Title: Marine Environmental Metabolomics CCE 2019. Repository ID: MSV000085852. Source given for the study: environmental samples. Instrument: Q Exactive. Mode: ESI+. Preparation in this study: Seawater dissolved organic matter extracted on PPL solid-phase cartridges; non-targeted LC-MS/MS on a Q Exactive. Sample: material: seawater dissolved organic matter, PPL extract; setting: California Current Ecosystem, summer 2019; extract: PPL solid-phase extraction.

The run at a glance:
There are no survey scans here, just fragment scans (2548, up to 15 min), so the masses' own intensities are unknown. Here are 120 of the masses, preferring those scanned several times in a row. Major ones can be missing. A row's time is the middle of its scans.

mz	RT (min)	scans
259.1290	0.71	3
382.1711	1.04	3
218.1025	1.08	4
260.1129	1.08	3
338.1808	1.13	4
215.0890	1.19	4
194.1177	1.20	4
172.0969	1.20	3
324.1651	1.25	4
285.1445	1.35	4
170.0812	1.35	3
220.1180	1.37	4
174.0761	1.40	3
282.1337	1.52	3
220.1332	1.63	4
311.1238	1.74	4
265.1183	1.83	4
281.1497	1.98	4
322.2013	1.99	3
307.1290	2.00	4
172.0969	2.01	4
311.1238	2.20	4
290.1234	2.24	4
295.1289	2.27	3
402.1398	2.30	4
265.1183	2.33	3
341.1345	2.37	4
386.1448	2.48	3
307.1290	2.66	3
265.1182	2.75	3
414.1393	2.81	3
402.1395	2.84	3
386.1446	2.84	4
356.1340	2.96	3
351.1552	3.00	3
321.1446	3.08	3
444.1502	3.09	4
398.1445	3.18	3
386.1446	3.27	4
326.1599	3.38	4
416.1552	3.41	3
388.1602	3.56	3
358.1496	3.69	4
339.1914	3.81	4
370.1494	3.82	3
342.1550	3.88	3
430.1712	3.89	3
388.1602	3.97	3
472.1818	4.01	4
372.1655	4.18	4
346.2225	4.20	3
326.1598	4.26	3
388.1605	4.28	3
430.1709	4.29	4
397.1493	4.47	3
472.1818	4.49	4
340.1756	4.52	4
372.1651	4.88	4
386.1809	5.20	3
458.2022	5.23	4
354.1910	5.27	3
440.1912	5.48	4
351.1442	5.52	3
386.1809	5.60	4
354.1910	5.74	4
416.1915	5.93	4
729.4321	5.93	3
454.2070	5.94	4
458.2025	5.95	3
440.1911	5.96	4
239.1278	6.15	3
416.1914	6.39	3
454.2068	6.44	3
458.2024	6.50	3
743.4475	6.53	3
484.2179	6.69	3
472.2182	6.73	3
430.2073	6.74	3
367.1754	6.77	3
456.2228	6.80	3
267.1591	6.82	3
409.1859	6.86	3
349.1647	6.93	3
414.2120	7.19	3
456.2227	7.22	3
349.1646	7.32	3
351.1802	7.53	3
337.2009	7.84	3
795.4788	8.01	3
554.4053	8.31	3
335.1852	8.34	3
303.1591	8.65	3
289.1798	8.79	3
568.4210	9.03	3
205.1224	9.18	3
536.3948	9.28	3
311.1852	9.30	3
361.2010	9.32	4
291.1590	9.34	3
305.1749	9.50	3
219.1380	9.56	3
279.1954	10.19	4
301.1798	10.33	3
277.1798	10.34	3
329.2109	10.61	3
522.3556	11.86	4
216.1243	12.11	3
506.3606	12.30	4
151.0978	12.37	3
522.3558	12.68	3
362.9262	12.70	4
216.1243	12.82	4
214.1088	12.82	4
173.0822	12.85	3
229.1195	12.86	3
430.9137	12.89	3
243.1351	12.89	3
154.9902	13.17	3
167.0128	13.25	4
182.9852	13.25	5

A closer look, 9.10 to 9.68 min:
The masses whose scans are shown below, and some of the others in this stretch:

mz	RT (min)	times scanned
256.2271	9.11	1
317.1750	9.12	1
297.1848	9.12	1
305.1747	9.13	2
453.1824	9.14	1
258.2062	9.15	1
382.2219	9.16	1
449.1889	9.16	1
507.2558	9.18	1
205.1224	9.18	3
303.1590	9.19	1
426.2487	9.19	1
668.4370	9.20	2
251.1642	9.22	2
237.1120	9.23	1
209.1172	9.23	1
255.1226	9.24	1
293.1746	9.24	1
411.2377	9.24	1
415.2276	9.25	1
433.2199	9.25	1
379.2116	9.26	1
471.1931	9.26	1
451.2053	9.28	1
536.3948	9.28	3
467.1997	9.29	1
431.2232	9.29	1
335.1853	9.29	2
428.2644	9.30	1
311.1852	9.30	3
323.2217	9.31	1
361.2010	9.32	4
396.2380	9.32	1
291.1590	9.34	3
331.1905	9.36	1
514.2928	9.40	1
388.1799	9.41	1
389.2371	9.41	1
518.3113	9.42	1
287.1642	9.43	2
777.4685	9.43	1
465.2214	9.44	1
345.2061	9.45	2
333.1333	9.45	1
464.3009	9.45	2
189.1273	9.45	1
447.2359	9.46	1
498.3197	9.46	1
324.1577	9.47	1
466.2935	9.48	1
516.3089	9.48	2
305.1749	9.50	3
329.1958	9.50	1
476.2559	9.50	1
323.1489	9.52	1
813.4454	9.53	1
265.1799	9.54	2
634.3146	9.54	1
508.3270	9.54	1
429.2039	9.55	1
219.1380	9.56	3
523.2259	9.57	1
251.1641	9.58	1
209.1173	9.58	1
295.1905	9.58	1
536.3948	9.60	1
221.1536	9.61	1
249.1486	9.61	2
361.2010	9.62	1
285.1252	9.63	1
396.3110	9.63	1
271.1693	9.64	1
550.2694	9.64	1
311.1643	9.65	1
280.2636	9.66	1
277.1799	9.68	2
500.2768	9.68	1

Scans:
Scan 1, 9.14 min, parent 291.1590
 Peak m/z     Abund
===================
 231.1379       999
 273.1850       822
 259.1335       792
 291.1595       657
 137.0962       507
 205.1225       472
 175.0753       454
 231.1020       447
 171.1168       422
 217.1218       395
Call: The ion is C17H23O4+.
Peaks:
  137.0962 C9H13O+ loss of C8H10O3
  171.1168 C13H15+ loss of C4H8O4
  175.0753 C11H11O2+ loss of C6H12O2
  205.1225 C13H17O2+ loss of C4H6O2
  231.1020 C14H15O3+ loss of C3H8O
  231.1379 C15H19O2+ loss of C2H4O2
  259.1335 C16H19O3+ loss of CH4O
  291.1595 C17H23O4+ (precursor)

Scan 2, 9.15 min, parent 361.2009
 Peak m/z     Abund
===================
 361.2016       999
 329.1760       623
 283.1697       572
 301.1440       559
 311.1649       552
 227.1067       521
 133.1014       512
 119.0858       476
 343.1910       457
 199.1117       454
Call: The ion is C21H29O5+.
Peaks:
  119.0858 C9H11+
  199.1117 C14H15O+ loss of C7H14O4
  227.1067 C15H15O2+ loss of C6H14O3
  283.1697 C19H23O2+ loss of C2H6O3
  301.1440 C18H21O4+ loss of C3H8O
  311.1649 C20H23O3+
  329.1760 C20H25O4+ loss of CH4O
  343.1910 C21H27O4+ loss of H2O
  361.2016 C21H29O5+ (precursor)

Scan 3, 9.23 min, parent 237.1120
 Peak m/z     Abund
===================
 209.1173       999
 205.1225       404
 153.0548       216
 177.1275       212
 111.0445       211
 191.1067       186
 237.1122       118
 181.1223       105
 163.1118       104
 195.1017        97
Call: The ion is C13H17O4+.
Peaks:
  111.0445 C6H7O2+ loss of C7H10O2
  153.0548 C8H9O3+ loss of C5H8O
  163.1118 C11H15O+ loss of C2H2O3
  181.1223 C11H17O2+ loss of C2O2
  191.1067 C12H15O2+ loss of CH2O2
  195.1017 C11H15O3+ loss of C2H2O
  209.1173 C12H17O3+ loss of CO
  237.1122 C13H17O4+ (precursor)

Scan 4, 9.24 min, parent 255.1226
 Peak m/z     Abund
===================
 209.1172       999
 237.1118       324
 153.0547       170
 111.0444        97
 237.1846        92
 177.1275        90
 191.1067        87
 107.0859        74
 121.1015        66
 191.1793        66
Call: Likely formula C13H18O5 ([M+H]+, ion C13H19O5+).
Peaks:
  107.0859 C8H11+ loss of C5H8O5
  111.0444 C6H7O2+ loss of C7H12O3
  121.1015 C9H13+ loss of C4H6O5
  153.0547 C8H9O3+ loss of C5H10O2
  177.1275 C12H17O+ loss of CH2O4
  191.1067 C12H15O2+ loss of CH2O2 + H2O
  209.1172 C12H17O3+ loss of CH2O2
  237.1118 C13H17O4+ loss of H2O

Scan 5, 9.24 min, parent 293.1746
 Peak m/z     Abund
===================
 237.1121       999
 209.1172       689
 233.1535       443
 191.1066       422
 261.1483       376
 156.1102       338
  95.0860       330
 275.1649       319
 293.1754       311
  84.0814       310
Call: Mass differences fit H2O to 275.1649, CH4O to 261.1483, C4H8 to 237.1121, C2H4O2 to 233.1535. By mass alone: 95.0860 C7H11+, 84.0814 C5H10N+.

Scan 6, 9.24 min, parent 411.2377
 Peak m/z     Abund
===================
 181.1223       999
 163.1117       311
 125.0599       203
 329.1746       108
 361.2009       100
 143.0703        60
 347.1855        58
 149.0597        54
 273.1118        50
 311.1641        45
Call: Likely formula C22H34O7 ([M+H]+, ion C22H35O7+).
Peaks:
  125.0599 C7H9O2+
  143.0703 C7H11O3+
  149.0597 C9H9O2+
  163.1117 C11H15O+
  181.1223 C11H17O2+
  347.1855 C20H27O5+

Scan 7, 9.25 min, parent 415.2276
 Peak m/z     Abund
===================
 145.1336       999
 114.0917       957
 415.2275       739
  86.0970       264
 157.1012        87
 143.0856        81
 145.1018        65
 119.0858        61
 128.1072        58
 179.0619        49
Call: By mass alone: 157.1012 C12H13+, 145.1336 C7H17N2O+, 143.0856 C11H11+, 128.1072 C7H14NO+, 119.0858 C9H11+, 114.0917 C6H12NO+, 86.0970 C5H12N+.

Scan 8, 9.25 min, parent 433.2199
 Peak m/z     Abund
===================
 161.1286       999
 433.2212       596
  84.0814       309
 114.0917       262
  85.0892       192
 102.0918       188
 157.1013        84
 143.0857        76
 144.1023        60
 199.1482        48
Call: Elutes with scan 6, and the two masses fit one molecule, C22H34O7, as [M+H]+ there and [M+Na]+ here. From this scan alone: By mass alone: 161.1286 C7H17N2O2+, 157.1013 C12H13+, 144.1023 C7H14NO2+, 143.0857 C11H11+, 114.0917 C6H12NO+, 102.0918 C5H12NO+, 84.0814 C5H10N+. Formula candidates: C20H29N6O5+, score 0.11.

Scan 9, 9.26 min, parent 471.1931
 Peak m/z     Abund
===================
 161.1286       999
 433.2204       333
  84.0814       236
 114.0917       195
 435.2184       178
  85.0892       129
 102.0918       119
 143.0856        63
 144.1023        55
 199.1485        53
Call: Mass differences fit HCl to 435.2184. By mass alone: 161.1286 C7H17N2O2+, 144.1023 C7H14NO2+, 143.0856 C11H11+, 114.0917 C6H12NO+, 102.0918 C5H12NO+, 84.0814 C5H10N+.

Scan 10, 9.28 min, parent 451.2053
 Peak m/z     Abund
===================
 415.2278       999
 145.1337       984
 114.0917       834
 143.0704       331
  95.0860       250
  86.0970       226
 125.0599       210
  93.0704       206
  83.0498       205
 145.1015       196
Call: By mass alone: 145.1337 C7H17N2O+, 143.0704 C7H11O3+, 125.0599 C7H9O2+, 114.0917 C6H12NO+, 95.0860 C7H11+, 93.0704 C7H9+, 86.0970 C5H12N+, 83.0498 C5H7O+.

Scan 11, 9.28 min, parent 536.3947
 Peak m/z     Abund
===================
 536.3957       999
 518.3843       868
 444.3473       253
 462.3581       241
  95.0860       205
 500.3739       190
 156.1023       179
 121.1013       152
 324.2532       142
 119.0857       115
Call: The ion is C31H54NO6+.
Peaks:
  95.0860 C7H11+
  119.0857 C9H11+
  121.1013 C9H13+
  156.1023 C8H14NO2+
  444.3473 C28H46NO3+ loss of C3H8O3
  462.3581 C28H48NO4+ loss of C3H6O2
  500.3739 C31H50NO4+ loss of 2 H2O
  518.3843 C31H52NO5+ loss of H2O
  536.3957 C31H54NO6+ (precursor)

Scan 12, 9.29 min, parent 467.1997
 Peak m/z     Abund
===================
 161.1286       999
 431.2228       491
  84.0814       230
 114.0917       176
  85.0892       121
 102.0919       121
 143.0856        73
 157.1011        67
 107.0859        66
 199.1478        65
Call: By mass alone: 161.1286 C7H17N2O2+, 143.0856 C11H11+, 114.0917 C6H12NO+, 107.0859 C8H11+, 102.0919 C5H12NO+, 84.0814 C5H10N+.

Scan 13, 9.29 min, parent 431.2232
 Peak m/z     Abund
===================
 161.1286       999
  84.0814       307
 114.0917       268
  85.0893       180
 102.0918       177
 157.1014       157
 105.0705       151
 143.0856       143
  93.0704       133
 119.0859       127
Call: By mass alone: 161.1286 C7H17N2O2+, 157.1014 C12H13+, 143.0856 C11H11+, 119.0859 C9H11+, 114.0917 C6H12NO+, 105.0705 C8H9+, 102.0918 C5H12NO+, 93.0704 C7H9+, 84.0814 C5H10N+.

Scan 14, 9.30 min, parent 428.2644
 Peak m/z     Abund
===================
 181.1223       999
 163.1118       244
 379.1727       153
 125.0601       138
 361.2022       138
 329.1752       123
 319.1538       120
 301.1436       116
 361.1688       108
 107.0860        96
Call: Comes out with scan 6, and the two masses fit one molecule, C22H34O7, as [M+H]+ there and [M+NH4]+ here. The ion is then C22H38NO7+.
Peaks:
  107.0860 C8H11+
  125.0601 C7H9O2+
  163.1118 C11H15O+
  181.1223 C11H17O2+
  329.1752 C20H25O4+
  361.2022 C21H29O5+

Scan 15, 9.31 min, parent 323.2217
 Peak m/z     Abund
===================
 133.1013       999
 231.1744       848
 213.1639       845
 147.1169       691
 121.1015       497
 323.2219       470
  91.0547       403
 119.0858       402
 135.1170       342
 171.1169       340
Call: Level 3: related to the [M+H]+ ion of Dehydroepiandrosterone, CC12CCC3C(CC=C4CC(O)CCC43C)C1CCC2=O, with +H2O2 (+34.0055 Da). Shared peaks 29, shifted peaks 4. So [M+H]+ of C19H30O4. The formula is firmer than the structure.
Peaks:
  91.0547 C7H7+
  119.0858 C9H11+
  121.1015 C9H13+
  135.1170 C10H15+ loss of C9H16O4
  147.1169 C11H15+ loss of C8H16O4
  171.1169 C13H15+
  213.1639 C16H21+
  231.1744 C16H23O+ loss of C3H8O3
  323.2219 C19H31O4+ (precursor)

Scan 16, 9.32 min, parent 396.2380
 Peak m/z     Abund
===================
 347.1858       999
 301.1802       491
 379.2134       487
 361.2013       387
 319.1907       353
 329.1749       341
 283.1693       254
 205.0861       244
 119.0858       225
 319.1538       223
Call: Likely formula C21H30O6 ([M+NH4]+, ion C21H34NO6+).
Peaks:
  119.0858 C9H11+
  205.0861 C12H13O3+ loss of C9H21NO3
  283.1693 C19H23O2+
  301.1802 C19H25O3+
  319.1907 C19H27O4+ loss of C2H7NO2
  329.1749 C20H25O4+
  347.1858 C20H27O5+
  361.2013 C21H29O5+ loss of H2O + NH3
  379.2134 C21H31O6+ loss of NH3

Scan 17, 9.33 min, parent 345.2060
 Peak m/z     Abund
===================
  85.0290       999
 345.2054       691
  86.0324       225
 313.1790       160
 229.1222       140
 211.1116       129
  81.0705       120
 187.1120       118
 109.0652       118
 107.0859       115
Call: The ion is C21H29O4+.
Peaks:
  81.0705 C6H9+
  85.0290 C4H5O2+
  107.0859 C8H11+
  109.0652 C7H9O+
  187.1120 C13H15O+ loss of C8H14O3
  211.1116 C15H15O+ loss of C6H14O3
  229.1222 C15H17O2+ loss of C6H12O2
  345.2054 C21H29O4+ (precursor)

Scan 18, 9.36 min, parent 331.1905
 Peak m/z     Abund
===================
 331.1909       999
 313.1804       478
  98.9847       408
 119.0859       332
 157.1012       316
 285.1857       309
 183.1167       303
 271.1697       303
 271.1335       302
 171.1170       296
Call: The ion is C20H27O4+.
Peaks:
  119.0859 C9H11+
  157.1012 C12H13+ loss of C8H14O4
  171.1170 C13H15+ loss of C7H12O4
  183.1167 C14H15+ loss of C6H12O4
  271.1335 C17H19O3+ loss of C3H8O
  271.1697 C18H23O2+ loss of C2H4O2
  285.1857 C19H25O2+ loss of CH2O2
  313.1804 C20H25O3+ loss of H2O
  331.1909 C20H27O4+ (precursor)

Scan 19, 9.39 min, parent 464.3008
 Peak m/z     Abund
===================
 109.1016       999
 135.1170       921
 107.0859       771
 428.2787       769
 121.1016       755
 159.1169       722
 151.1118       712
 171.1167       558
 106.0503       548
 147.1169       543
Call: The ion is C26H42NO6+.
Peaks:
  106.0503 C3H8NO3+
  107.0859 C8H11+
  109.1016 C8H13+
  121.1016 C9H13+
  135.1170 C10H15+
  147.1169 C11H15+
  151.1118 C10H15O+
  159.1169 C12H15+
  171.1167 C13H15+

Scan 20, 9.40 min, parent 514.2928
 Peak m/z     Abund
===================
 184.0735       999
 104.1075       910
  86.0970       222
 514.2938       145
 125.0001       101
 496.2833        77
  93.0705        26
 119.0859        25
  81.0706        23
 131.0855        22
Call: Fragments are those of a lysophosphatidylcholine. Mass fits LPC 18:5, C26H44NO7P, as [M+H]+.
Peaks:
  86.0970 C5H12N+
  104.1075 C5H14NO+
  125.0001 C2H6O4P+
  184.0735 C5H15NO4P+
  496.2833 C26H43NO6P+ loss of H2O
  514.2938 C26H45NO7P+ (precursor)

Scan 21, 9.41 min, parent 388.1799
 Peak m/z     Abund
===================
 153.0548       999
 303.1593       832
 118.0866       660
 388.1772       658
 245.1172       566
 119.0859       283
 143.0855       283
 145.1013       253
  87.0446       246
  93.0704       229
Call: By mass alone: 153.0548 C8H9O3+, 143.0855 C11H11+, 119.0859 C9H11+, 118.0866 C5H12NO2+, 93.0704 C7H9+, 87.0446 C4H7O2+.

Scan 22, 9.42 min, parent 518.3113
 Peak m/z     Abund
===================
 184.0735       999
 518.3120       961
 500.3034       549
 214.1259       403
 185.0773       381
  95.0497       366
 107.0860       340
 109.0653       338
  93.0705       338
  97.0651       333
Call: By mass alone: 109.0653 C7H9O+, 107.0860 C8H11+, 97.0651 C6H9O+, 95.0497 C6H7O+, 93.0705 C7H9+.

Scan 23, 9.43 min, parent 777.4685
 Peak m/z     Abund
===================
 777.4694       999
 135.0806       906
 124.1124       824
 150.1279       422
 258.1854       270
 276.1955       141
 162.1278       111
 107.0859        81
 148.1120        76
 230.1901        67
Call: By mass alone: 162.1278 C11H16N+, 150.1279 C10H16N+, 148.1120 C10H14N+, 135.0806 C9H11O+, 124.1124 C8H14N+, 107.0859 C8H11+.

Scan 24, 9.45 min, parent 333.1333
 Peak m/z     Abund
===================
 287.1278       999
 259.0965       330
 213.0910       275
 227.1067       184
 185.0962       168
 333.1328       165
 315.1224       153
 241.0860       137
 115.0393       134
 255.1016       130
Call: Likely formula C18H20O6 ([M+H]+, ion C18H21O6+).
Peaks:
  115.0393 C5H7O3+
  185.0962 C13H13O+ loss of C5H8O5
  213.0910 C14H13O2+ loss of C4H8O4
  227.1067 C15H15O2+ loss of C3H6O4
  241.0860 C15H13O3+ loss of C3H8O3
  255.1016 C16H15O3+ loss of C2H6O3
  259.0965 C15H15O4+ loss of C3H6O2
  287.1278 C17H19O4+ loss of CH2O2
  333.1328 C18H21O6+ (precursor)

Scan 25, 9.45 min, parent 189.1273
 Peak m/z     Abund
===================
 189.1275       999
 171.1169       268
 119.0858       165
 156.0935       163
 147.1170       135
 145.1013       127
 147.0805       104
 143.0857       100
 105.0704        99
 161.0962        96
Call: The ion is C13H17O+.
Peaks:
  105.0704 C8H9+ loss of C5H8O
  119.0858 C9H11+ loss of C4H6O
  143.0857 C11H11+ loss of C2H6O
  147.0805 C10H11O+ loss of C3H6
  147.1170 C11H15+ loss of C2H2O
  156.0935 C12H12+•
  161.0962 C11H13O+ loss of C2H4
  171.1169 C13H15+ loss of H2O
  189.1275 C13H17O+ (precursor)

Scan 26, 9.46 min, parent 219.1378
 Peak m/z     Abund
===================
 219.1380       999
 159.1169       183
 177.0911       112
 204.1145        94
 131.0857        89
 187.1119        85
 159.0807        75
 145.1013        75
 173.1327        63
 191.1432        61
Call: The ion is C14H19O2+.
Peaks:
  131.0857 C10H11+ loss of C4H8O2
  159.0807 C11H11O+ loss of C3H8O
  159.1169 C12H15+ loss of C2H4O2
  173.1327 C13H17+ loss of CH2O2
  177.0911 C11H13O2+ loss of C3H6
  187.1119 C13H15O+ loss of CH4O
  191.1432 C13H19O+ loss of CO
  204.1145 C13H16O2+•
  219.1380 C14H19O2+ (precursor)

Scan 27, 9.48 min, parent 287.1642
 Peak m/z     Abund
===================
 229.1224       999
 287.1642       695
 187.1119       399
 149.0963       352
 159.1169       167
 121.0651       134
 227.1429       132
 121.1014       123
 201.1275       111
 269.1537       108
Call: The ion is C18H23O3+.
Peaks:
  121.0651 C8H9O+ loss of C10H14O2
  121.1014 C9H13+ loss of C9H10O3
  149.0963 C10H13O+ loss of C8H10O2
  159.1169 C12H15+ loss of C6H8O3
  187.1119 C13H15O+ loss of C5H8O2
  201.1275 C14H17O+ loss of C4H6O2
  227.1429 C16H19O+ loss of C2H4O2
  229.1224 C15H17O2+ loss of C3H6O
  269.1537 C18H21O2+ loss of H2O
  287.1642 C18H23O3+ (precursor)

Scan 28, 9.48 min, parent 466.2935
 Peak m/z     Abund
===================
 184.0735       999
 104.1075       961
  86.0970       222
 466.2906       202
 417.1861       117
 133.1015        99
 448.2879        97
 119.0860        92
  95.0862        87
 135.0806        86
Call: Fragments are those of a lysophosphatidylcholine. Mass fits LPC 14:1, C22H44NO7P, as [M+H]+.
Peaks:
  86.0970 C5H12N+
  95.0862 C7H11+
  104.1075 C5H14NO+
  119.0860 C9H11+
  135.0806 C9H11O+
  184.0735 C5H15NO4P+
  466.2906 C22H45NO7P+ (precursor)

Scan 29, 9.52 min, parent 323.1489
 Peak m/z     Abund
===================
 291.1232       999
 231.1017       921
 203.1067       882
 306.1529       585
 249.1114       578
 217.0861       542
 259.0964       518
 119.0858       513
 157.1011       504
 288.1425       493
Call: The ion is C17H23O6+.
Peaks:
  119.0858 C9H11+
  157.1011 C12H13+ loss of C5H10O6
  203.1067 C13H15O2+ loss of C4H8O4
  217.0861 C13H13O3+ loss of C4H10O3
  231.1017 C14H15O3+ loss of C3H8O3
  259.0964 C15H15O4+
  291.1232 C16H19O5+ loss of CH4O

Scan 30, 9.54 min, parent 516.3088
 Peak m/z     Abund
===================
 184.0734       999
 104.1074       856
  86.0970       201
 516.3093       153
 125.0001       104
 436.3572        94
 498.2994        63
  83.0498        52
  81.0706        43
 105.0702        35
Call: lysophosphatidylcholine; LPC 18:4; C26H46NO7P; [M+H]+.
Peaks:
  81.0706 C6H9+
  83.0498 C5H7O+
  86.0970 C5H12N+
  104.1074 C5H14NO+
  125.0001 C2H6O4P+
  184.0734 C5H15NO4P+
  498.2994 C26H45NO6P+ loss of H2O
  516.3093 C26H47NO7P+ (precursor)

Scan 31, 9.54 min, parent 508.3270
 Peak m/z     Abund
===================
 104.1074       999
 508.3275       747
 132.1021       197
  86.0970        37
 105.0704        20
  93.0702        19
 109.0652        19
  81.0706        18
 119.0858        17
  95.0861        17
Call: The ion is C28H46NO7+.
Peaks:
  104.1074 C5H14NO+
  132.1021 C6H14NO2+
  508.3275 C28H46NO7+ (precursor)

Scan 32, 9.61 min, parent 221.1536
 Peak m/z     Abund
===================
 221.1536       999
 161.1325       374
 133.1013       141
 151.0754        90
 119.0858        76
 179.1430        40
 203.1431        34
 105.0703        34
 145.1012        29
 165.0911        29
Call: The ion is C14H21O2+.
Peaks:
  105.0703 C8H9+ loss of C6H12O2
  119.0858 C9H11+ loss of C5H10O2
  151.0754 C9H11O2+ loss of C5H10
  161.1325 C12H17+ loss of C2H4O2
  165.0911 C10H13O2+ loss of C4H8
  179.1430 C12H19O+ loss of C2H2O
  203.1431 C14H19O+ loss of H2O
  221.1536 C14H21O2+ (precursor)

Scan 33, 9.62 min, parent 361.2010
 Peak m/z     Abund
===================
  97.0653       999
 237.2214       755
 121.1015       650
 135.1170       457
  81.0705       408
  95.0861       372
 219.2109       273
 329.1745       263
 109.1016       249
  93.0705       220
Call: The ion is C21H29O5+.
Peaks:
  81.0705 C6H9+
  93.0705 C7H9+
  95.0861 C7H11+
  97.0653 C6H9O+
  109.1016 C8H13+
  121.1015 C9H13+
  135.1170 C10H15+

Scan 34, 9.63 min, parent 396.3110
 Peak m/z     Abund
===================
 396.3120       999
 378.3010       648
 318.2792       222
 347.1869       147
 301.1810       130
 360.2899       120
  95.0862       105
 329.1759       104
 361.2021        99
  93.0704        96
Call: The ion is C23H42NO4+.
Peaks:
  93.0704 C7H9+
  95.0862 C7H11+
  318.2792 C21H36NO+ loss of C2H6O3
  360.2899 C23H38NO2+ loss of 2 H2O
  378.3010 C23H40NO3+ loss of H2O
  396.3120 C23H42NO4+ (precursor)

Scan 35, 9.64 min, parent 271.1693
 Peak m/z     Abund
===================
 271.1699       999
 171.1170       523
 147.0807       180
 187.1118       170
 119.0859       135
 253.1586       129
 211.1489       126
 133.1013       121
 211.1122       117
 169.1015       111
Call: The ion is C18H23O2+.
Peaks:
  119.0859 C9H11+ loss of C9H12O2
  147.0807 C10H11O+ loss of C8H12O
  169.1015 C13H13+ loss of C5H10O2
  171.1170 C13H15+ loss of C5H8O2
  187.1118 C13H15O+ loss of C5H8O
  211.1122 C15H15O+ loss of C3H8O
  211.1489 C16H19+ loss of C2H4O2
  253.1586 C18H21O+ loss of H2O
  271.1699 C18H23O2+ (precursor)

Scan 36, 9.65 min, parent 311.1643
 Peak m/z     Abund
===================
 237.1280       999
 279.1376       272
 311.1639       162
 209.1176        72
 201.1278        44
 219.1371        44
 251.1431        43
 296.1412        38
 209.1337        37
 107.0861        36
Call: The ion is C20H23O3+.
Peaks:
  201.1278 C14H17O+ loss of C6H6O2
  209.1176 C12H17O3+ loss of C8H6
  237.1280 C17H17O+ loss of C3H6O2
  251.1431 C18H19O+ loss of C2H4O2
  311.1639 C20H23O3+ (precursor)

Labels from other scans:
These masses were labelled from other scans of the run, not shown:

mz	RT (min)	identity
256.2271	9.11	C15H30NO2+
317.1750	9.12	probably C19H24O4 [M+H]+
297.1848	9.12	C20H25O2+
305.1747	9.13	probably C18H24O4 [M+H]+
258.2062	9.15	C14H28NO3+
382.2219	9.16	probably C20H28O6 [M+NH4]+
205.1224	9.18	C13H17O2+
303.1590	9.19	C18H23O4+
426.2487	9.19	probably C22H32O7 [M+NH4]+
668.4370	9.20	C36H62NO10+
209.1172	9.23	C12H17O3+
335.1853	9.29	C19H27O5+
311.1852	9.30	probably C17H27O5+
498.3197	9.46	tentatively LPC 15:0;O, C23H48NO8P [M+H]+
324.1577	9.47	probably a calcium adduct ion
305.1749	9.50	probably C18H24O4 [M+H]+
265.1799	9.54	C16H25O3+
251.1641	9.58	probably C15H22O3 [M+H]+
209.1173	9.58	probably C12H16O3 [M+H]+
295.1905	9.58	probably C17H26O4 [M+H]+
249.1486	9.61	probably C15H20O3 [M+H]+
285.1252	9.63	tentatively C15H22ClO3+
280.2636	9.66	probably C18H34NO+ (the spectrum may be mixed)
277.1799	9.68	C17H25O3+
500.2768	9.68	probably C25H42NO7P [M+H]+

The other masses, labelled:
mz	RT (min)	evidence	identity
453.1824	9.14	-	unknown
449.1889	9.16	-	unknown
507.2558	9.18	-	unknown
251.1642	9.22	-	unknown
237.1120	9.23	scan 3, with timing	probably [M+H-H2O]+ of the molecule that gives 255.1226 (C13H18O5)
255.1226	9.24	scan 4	probably C13H18O5 [M+H]+
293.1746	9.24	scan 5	unknown
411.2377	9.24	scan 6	probably C22H34O7 [M+H]+
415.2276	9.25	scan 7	unknown
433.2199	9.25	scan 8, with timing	probably [M+Na]+ of the molecule that gives 411.2377 (C22H34O7)
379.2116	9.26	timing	probably [M+H]+ of the molecule that gives 396.2380 (C21H30O6)
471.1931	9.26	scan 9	unknown
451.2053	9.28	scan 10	unknown
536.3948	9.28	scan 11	C31H54NO6+
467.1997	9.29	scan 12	unknown
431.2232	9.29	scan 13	unknown
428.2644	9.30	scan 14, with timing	probably [M+NH4]+ of the molecule that gives 411.2377 (C22H34O7)
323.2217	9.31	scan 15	probably C19H30O4 [M+H]+
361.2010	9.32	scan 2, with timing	probably [M+H-H2O]+ of the molecule that gives 396.2380 (C21H30O6)
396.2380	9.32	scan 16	probably C21H30O6 [M+NH4]+
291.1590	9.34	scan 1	C17H23O4+
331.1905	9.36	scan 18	C20H27O4+
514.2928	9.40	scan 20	LPC 18:5, C26H44NO7P [M+H]+
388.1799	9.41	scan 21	unknown
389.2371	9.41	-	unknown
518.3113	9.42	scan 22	unknown
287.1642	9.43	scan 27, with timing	probably [M+H-H2O]+ of the molecule that gives 305.1749 (C18H24O4)
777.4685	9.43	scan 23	unknown
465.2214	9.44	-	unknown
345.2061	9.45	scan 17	C21H29O4+
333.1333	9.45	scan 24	probably C18H20O6 [M+H]+
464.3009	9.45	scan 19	C26H42NO6+
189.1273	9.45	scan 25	C13H17O+
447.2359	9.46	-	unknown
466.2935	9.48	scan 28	LPC 14:1, C22H44NO7P [M+H]+
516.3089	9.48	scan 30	LPC 18:4, C26H46NO7P [M+H]+
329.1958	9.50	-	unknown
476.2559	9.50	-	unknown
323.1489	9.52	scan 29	C17H23O6+
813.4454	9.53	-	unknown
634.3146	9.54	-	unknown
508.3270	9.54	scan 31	C28H46NO7+
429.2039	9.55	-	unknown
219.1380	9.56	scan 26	C14H19O2+
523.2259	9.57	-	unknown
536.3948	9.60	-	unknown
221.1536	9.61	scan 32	C14H21O2+
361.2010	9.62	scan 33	C21H29O5+
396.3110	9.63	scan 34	C23H42NO4+
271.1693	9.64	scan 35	C18H23O2+
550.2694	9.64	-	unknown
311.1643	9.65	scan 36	C20H23O3+

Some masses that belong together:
- At 9.24 min, 2 masses probably come from one molecule, C13H18O5: 255.1226 [M+H]+ and 237.1120 [M+H-H2O]+.
- At 9.24 min, 3 masses probably come from one molecule, C22H34O7: 411.2377 [M+H]+, 433.2199 [M+Na]+ and 428.2644 [M+NH4]+.
- At 9.32 min, 3 masses probably come from one molecule, C21H30O6: 396.2380 [M+NH4]+, 379.2116 [M+H]+ and 361.2010 [M+H-H2O]+.
- At 9.50 min, 2 masses probably come from one molecule, C18H24O4: 305.1749 [M+H]+ and 287.1642 [M+H-H2O]+.